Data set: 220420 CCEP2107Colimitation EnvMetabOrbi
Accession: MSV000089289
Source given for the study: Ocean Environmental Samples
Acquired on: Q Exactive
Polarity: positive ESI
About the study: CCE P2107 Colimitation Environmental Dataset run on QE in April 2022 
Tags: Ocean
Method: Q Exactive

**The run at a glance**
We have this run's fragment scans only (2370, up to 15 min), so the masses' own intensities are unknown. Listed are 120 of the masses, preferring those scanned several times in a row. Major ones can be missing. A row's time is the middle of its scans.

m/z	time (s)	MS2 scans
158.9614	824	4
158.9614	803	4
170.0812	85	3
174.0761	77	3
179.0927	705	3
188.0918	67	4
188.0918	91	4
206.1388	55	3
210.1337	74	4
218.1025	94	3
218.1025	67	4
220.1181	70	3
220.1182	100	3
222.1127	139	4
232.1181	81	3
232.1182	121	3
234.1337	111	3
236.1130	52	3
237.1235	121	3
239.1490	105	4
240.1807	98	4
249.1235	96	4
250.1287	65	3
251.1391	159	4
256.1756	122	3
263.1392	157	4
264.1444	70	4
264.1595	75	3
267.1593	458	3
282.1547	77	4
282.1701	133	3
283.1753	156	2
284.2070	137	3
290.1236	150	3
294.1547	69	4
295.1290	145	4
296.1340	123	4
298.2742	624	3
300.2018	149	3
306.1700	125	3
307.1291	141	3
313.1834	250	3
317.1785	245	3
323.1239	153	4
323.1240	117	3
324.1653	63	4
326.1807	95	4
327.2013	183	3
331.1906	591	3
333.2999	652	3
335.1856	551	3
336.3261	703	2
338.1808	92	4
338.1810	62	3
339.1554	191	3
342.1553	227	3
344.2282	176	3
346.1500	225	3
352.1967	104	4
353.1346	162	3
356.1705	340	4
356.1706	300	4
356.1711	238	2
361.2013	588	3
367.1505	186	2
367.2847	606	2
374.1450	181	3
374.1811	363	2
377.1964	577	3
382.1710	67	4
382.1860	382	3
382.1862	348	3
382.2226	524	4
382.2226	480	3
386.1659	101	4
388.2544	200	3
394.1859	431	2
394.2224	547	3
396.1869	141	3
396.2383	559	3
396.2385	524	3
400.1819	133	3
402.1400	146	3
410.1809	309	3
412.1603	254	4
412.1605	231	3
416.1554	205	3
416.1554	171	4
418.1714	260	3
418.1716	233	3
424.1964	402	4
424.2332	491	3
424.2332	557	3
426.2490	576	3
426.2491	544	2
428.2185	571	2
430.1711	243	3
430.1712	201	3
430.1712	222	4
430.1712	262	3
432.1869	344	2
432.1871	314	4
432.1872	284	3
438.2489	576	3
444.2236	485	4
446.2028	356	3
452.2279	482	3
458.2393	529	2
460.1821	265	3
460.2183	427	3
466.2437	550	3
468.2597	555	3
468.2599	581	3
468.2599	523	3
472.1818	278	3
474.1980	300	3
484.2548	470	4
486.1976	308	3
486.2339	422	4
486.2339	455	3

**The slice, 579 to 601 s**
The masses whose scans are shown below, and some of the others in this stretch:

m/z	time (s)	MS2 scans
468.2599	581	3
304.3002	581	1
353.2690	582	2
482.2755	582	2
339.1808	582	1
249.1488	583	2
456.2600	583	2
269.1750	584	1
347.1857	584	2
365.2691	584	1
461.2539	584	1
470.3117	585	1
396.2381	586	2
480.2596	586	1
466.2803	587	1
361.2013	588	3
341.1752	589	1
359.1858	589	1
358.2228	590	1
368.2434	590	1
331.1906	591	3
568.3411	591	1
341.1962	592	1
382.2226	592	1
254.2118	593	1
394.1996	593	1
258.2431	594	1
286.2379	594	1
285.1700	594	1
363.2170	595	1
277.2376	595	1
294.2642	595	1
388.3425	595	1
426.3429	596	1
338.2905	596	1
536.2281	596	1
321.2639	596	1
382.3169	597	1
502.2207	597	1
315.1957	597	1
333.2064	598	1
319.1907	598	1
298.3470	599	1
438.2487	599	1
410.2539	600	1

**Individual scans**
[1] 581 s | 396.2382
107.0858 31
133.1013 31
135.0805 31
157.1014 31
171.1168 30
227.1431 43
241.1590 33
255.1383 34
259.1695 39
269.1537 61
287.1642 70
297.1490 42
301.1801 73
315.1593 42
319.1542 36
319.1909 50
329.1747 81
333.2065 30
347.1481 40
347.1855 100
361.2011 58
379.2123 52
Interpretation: C21H34NO6+; most likely C21H30O6 as [M+NH4]+. No structure assigned. Estimated probability 0.99.

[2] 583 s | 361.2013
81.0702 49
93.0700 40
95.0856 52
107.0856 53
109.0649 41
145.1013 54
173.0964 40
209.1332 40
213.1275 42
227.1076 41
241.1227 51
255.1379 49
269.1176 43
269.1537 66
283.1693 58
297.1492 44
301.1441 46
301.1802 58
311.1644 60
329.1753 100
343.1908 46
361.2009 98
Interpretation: Elutes with scan 1, and the two masses fit one molecule, C21H30O6, as [M+NH4]+ there and [M+H-H2O]+ here. The ion is then C21H29O5+.

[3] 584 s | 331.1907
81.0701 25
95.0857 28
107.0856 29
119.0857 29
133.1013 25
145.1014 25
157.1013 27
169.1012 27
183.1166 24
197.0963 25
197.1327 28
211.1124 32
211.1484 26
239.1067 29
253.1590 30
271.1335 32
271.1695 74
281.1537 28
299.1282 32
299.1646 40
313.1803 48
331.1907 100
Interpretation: Peaks explained: 313.1803 C20H25O3+, 299.1646 C19H23O3+, 271.1695 C18H23O2+, 271.1335 C17H19O3+, 253.1590 C18H21O+, 211.1124 C15H15O+. Composition C20H27O4+; not identified further. Estimated probability 1.00.

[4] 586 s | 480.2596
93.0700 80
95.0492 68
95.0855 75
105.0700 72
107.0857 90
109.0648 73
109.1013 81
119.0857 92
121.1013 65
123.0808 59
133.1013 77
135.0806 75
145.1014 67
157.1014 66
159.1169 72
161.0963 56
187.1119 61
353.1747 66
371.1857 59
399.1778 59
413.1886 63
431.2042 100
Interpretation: Composition C25H38NO8+; not identified further. Estimated probability 1.00.

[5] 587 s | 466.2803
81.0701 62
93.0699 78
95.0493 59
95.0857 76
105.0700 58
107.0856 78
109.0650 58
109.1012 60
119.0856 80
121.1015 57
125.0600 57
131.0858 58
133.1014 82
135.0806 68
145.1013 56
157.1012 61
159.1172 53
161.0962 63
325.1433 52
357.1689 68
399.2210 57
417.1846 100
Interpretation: Best ion formula, uncertain: C25H40NO7+. Estimated probability 0.55.

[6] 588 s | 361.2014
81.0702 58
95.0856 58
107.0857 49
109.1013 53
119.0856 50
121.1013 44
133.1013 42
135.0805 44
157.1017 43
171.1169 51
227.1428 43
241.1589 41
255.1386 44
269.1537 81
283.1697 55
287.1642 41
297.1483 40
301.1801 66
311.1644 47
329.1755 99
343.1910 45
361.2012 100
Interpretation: Appears at about the same time as scan 1, and the two masses fit one molecule, C21H30O6, as [M+NH4]+ there and [M+H-H2O]+ here. That would make the ion C21H29O5+.

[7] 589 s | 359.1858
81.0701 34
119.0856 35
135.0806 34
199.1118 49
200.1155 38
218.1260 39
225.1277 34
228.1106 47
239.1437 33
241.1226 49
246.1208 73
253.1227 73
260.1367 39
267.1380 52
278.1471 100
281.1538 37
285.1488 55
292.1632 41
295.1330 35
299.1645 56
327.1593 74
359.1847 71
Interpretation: Composition C21H27O5+; not identified further. Estimated probability 1.00.

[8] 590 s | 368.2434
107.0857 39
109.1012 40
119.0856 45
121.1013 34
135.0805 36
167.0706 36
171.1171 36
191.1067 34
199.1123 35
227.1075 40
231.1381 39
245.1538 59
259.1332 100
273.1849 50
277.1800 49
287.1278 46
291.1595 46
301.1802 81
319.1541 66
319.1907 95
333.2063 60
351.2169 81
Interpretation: Peaks explained: 351.2169 C20H31O5+, 319.1907 C19H27O4+. C20H34NO5+; most likely C20H30O5 as [M+NH4]+. No structure assigned. Estimated probability 0.99.

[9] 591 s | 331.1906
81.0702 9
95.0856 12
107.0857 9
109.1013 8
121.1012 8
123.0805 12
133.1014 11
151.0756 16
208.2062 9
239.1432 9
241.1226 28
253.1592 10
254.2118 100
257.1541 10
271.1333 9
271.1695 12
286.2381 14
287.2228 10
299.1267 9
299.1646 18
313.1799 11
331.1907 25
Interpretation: Composition C20H27O4+; not identified further.

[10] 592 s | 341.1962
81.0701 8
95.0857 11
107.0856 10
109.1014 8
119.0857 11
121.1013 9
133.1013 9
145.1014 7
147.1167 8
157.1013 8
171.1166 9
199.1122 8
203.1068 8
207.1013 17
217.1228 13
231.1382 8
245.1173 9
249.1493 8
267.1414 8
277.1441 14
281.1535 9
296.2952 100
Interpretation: Best ion formula, uncertain: C18H29O6+. This ion alone may not settle the call.

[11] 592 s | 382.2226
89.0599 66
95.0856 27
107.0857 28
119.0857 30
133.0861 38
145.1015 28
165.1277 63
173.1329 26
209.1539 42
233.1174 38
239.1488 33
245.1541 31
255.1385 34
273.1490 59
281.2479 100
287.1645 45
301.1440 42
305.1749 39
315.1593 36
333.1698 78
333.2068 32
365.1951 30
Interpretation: Fragment formulas: 333.1698 C19H25O5+, 165.1277 C11H17O+, 89.0599 C4H9O2+. Best ion formula, uncertain: C20H32NO6+. Estimated probability 0.90.

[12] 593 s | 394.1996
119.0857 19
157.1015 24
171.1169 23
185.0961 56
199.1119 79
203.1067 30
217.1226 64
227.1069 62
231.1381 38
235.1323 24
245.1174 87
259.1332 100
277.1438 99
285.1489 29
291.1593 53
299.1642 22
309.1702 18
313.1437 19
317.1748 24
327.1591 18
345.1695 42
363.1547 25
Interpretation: Reads as calcium adduct ion (CaC15H34N2O7+). Estimated probability 0.59.

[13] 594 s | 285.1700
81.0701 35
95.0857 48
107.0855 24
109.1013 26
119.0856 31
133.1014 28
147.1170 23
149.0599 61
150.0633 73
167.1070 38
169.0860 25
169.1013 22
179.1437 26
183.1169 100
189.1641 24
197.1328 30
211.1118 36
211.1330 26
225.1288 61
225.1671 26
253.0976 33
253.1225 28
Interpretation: C15H25O5+; most likely C15H24O5 as [M+H]+. No structure assigned. Estimated probability 0.75.

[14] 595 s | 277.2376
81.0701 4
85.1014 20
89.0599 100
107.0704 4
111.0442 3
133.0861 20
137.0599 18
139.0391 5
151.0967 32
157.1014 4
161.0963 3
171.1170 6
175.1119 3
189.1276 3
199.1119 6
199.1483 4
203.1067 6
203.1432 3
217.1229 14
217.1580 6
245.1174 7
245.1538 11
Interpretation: C15H33O4+; most likely C15H32O4 as [M+H]+. No structure assigned. This scan alone may not settle the call. Estimated probability 0.84.
Structure candidates for C15H32O4 [M+H]+, most likely first:
- 2-[2-(2-nonoxyethoxy)ethoxy]ethanol, CCCCCCCCCOCCOCCOCCO (15%)
- other (85%)

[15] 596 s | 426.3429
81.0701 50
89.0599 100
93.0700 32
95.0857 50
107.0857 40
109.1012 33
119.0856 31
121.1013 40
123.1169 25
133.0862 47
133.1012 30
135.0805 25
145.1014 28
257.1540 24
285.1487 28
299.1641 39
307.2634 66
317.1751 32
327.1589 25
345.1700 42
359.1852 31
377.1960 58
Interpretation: C21H48NO7+; most likely C21H44O7 as [M+NH4]+. No structure assigned. Estimated probability 0.88. Class: Organooxygen compounds. This scan alone may not settle the call.
Structure candidates for C21H44O7 [M+NH4]+, most likely first:
- CCCCCCCCCOCCOCCOCCOCCOCCOCCO (18%)
- other (82%)

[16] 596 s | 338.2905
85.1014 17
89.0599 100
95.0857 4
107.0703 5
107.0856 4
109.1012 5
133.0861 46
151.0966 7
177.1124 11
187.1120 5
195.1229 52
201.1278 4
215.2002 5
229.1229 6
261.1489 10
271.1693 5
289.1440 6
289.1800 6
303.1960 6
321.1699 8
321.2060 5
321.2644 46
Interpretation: Assigned ions: 321.2644 C17H37O5+, 195.1229 C8H19O5+, 85.1014 C6H13+. Tentatively 2-[2-[2-(2-nonoxyethoxy)ethoxy]ethoxy]ethanol, CCCCCCCCCOCCOCCOCCOCCO or a related isomer (C17H36O5, [M+NH4]+). Estimated probability 0.51. Class: Organooxygen compounds.
Structure candidates for C17H36O5 [M+NH4]+, most likely first:
- 2-[2-[2-(2-nonoxyethoxy)ethoxy]ethoxy]ethanol, CCCCCCCCCOCCOCCOCCOCCO (34%)
- other (66%)

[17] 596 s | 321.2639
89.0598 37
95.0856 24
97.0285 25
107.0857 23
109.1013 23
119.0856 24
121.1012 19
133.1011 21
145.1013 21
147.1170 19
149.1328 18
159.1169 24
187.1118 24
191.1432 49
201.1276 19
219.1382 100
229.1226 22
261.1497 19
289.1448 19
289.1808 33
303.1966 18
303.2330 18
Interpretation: Comes out with scan 16, and the two masses fit one molecule, C17H36O5, as [M+NH4]+ there and [M+H]+ here. So this ion is probably C17H37O5+.

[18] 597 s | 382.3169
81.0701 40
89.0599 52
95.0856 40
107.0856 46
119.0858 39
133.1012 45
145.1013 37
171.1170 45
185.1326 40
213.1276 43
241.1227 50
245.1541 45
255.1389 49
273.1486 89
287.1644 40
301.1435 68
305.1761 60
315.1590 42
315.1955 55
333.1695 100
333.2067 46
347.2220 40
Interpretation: Composition C19H44NO6+; not identified further. This scan alone may not settle the call. Much of the strong signal is not assigned to this ion.

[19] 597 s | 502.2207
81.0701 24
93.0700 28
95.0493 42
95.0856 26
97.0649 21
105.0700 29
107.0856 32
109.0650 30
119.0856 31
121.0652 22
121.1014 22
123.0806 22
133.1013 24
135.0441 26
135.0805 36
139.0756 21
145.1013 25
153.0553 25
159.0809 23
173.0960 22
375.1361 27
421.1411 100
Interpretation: Fragments: 421.1411 C22H26ClO6+, 135.0805 C9H11O+, 95.0493 C6H7O+. C24H37ClNO8+; most likely C24H33ClO8 as [M+NH4]+. No structure assigned. Estimated probability 0.75.

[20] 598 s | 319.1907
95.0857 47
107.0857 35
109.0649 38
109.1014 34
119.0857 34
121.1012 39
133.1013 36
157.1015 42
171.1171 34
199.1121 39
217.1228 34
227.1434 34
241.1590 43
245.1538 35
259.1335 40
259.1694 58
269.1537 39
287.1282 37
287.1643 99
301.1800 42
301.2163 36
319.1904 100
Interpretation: Peaks explained: 287.1643 C18H23O3+, 259.1694 C17H23O2+, 241.1590 C17H21O+, 95.0857 C7H11+. Composition C19H27O4+; not identified further. Estimated probability 1.00.

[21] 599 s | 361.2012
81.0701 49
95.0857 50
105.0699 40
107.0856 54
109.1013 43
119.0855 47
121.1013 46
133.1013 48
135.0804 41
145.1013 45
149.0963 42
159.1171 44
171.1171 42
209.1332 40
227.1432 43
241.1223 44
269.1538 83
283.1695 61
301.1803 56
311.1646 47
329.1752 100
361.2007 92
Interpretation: This mass peaks at the same time as that of scan 1, and the two masses fit one molecule, C21H30O6, as [M+NH4]+ there and [M+H-H2O]+ here. The ion is then C21H29O5+.

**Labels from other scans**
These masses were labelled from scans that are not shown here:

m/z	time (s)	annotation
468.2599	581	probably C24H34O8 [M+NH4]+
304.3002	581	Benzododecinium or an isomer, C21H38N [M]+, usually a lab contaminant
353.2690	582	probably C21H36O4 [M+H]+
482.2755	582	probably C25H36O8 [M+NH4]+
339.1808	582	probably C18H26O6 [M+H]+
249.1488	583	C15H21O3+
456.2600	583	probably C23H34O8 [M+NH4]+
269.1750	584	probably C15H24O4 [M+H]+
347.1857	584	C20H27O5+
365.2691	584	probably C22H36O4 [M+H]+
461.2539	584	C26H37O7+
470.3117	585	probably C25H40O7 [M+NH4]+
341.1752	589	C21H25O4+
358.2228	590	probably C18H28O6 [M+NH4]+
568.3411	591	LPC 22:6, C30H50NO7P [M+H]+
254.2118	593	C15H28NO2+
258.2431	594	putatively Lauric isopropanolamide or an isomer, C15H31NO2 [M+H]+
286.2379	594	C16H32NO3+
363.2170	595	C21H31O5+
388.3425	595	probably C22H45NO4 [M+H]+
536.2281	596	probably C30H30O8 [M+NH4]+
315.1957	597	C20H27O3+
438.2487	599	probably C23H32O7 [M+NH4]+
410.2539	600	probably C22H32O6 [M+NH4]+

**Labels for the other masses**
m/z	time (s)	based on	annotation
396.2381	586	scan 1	probably C21H30O6 [M+NH4]+
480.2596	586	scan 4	C25H38NO8+
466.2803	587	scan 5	tentatively C25H40NO7+
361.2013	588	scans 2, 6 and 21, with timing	probably [M+H-H2O]+ of the molecule that gives 396.2381 (C21H30O6)
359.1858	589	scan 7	C21H27O5+
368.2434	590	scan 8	probably C20H30O5 [M+NH4]+
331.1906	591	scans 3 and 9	C20H27O4+
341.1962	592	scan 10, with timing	probably [M+H]+ of the molecule that gives 358.2228 (C18H28O6)
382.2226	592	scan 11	tentatively C20H32NO6+
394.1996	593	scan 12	probably a calcium adduct ion
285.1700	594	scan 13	probably C15H24O5 [M+H]+
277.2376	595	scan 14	probably C15H32O4 [M+H]+
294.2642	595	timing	probably [M+NH4]+ of the molecule that gives 277.2376 (C15H32O4)
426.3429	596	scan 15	probably C21H44O7 [M+NH4]+
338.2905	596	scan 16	tentatively 2-[2-[2-(2-nonoxyethoxy)ethoxy]ethoxy]ethanol or an isomer, C17H36O5 [M+NH4]+, usually a lab contaminant
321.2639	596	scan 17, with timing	probably [M+H]+ of the molecule that gives 338.2905 (C17H36O5), usually a lab contaminant
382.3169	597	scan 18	probably C19H44NO6+ (the spectrum may be mixed)
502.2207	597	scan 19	probably C24H33ClO8 [M+NH4]+
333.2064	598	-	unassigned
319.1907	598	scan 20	C19H27O4+
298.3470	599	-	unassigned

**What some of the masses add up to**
- At 586 s, 2 masses probably come from one molecule, C21H30O6: 396.2381 [M+NH4]+ and 361.2013 [M+H-H2O]+.
- At 590 s, 2 masses probably come from one molecule, C18H28O6: 358.2228 [M+NH4]+ and 341.1962 [M+H]+.
- At 595 s, 2 masses probably come from one molecule, C15H32O4: 277.2376 [M+H]+ and 294.2642 [M+NH4]+.
- At 596 s, 2 masses probably come from one molecule, tentatively 2-[2-[2-(2-nonoxyethoxy)ethoxy]ethoxy]ethanol or an isomer (C17H36O5), usually a lab contaminant: 338.2905 [M+NH4]+ and 321.2639 [M+H]+.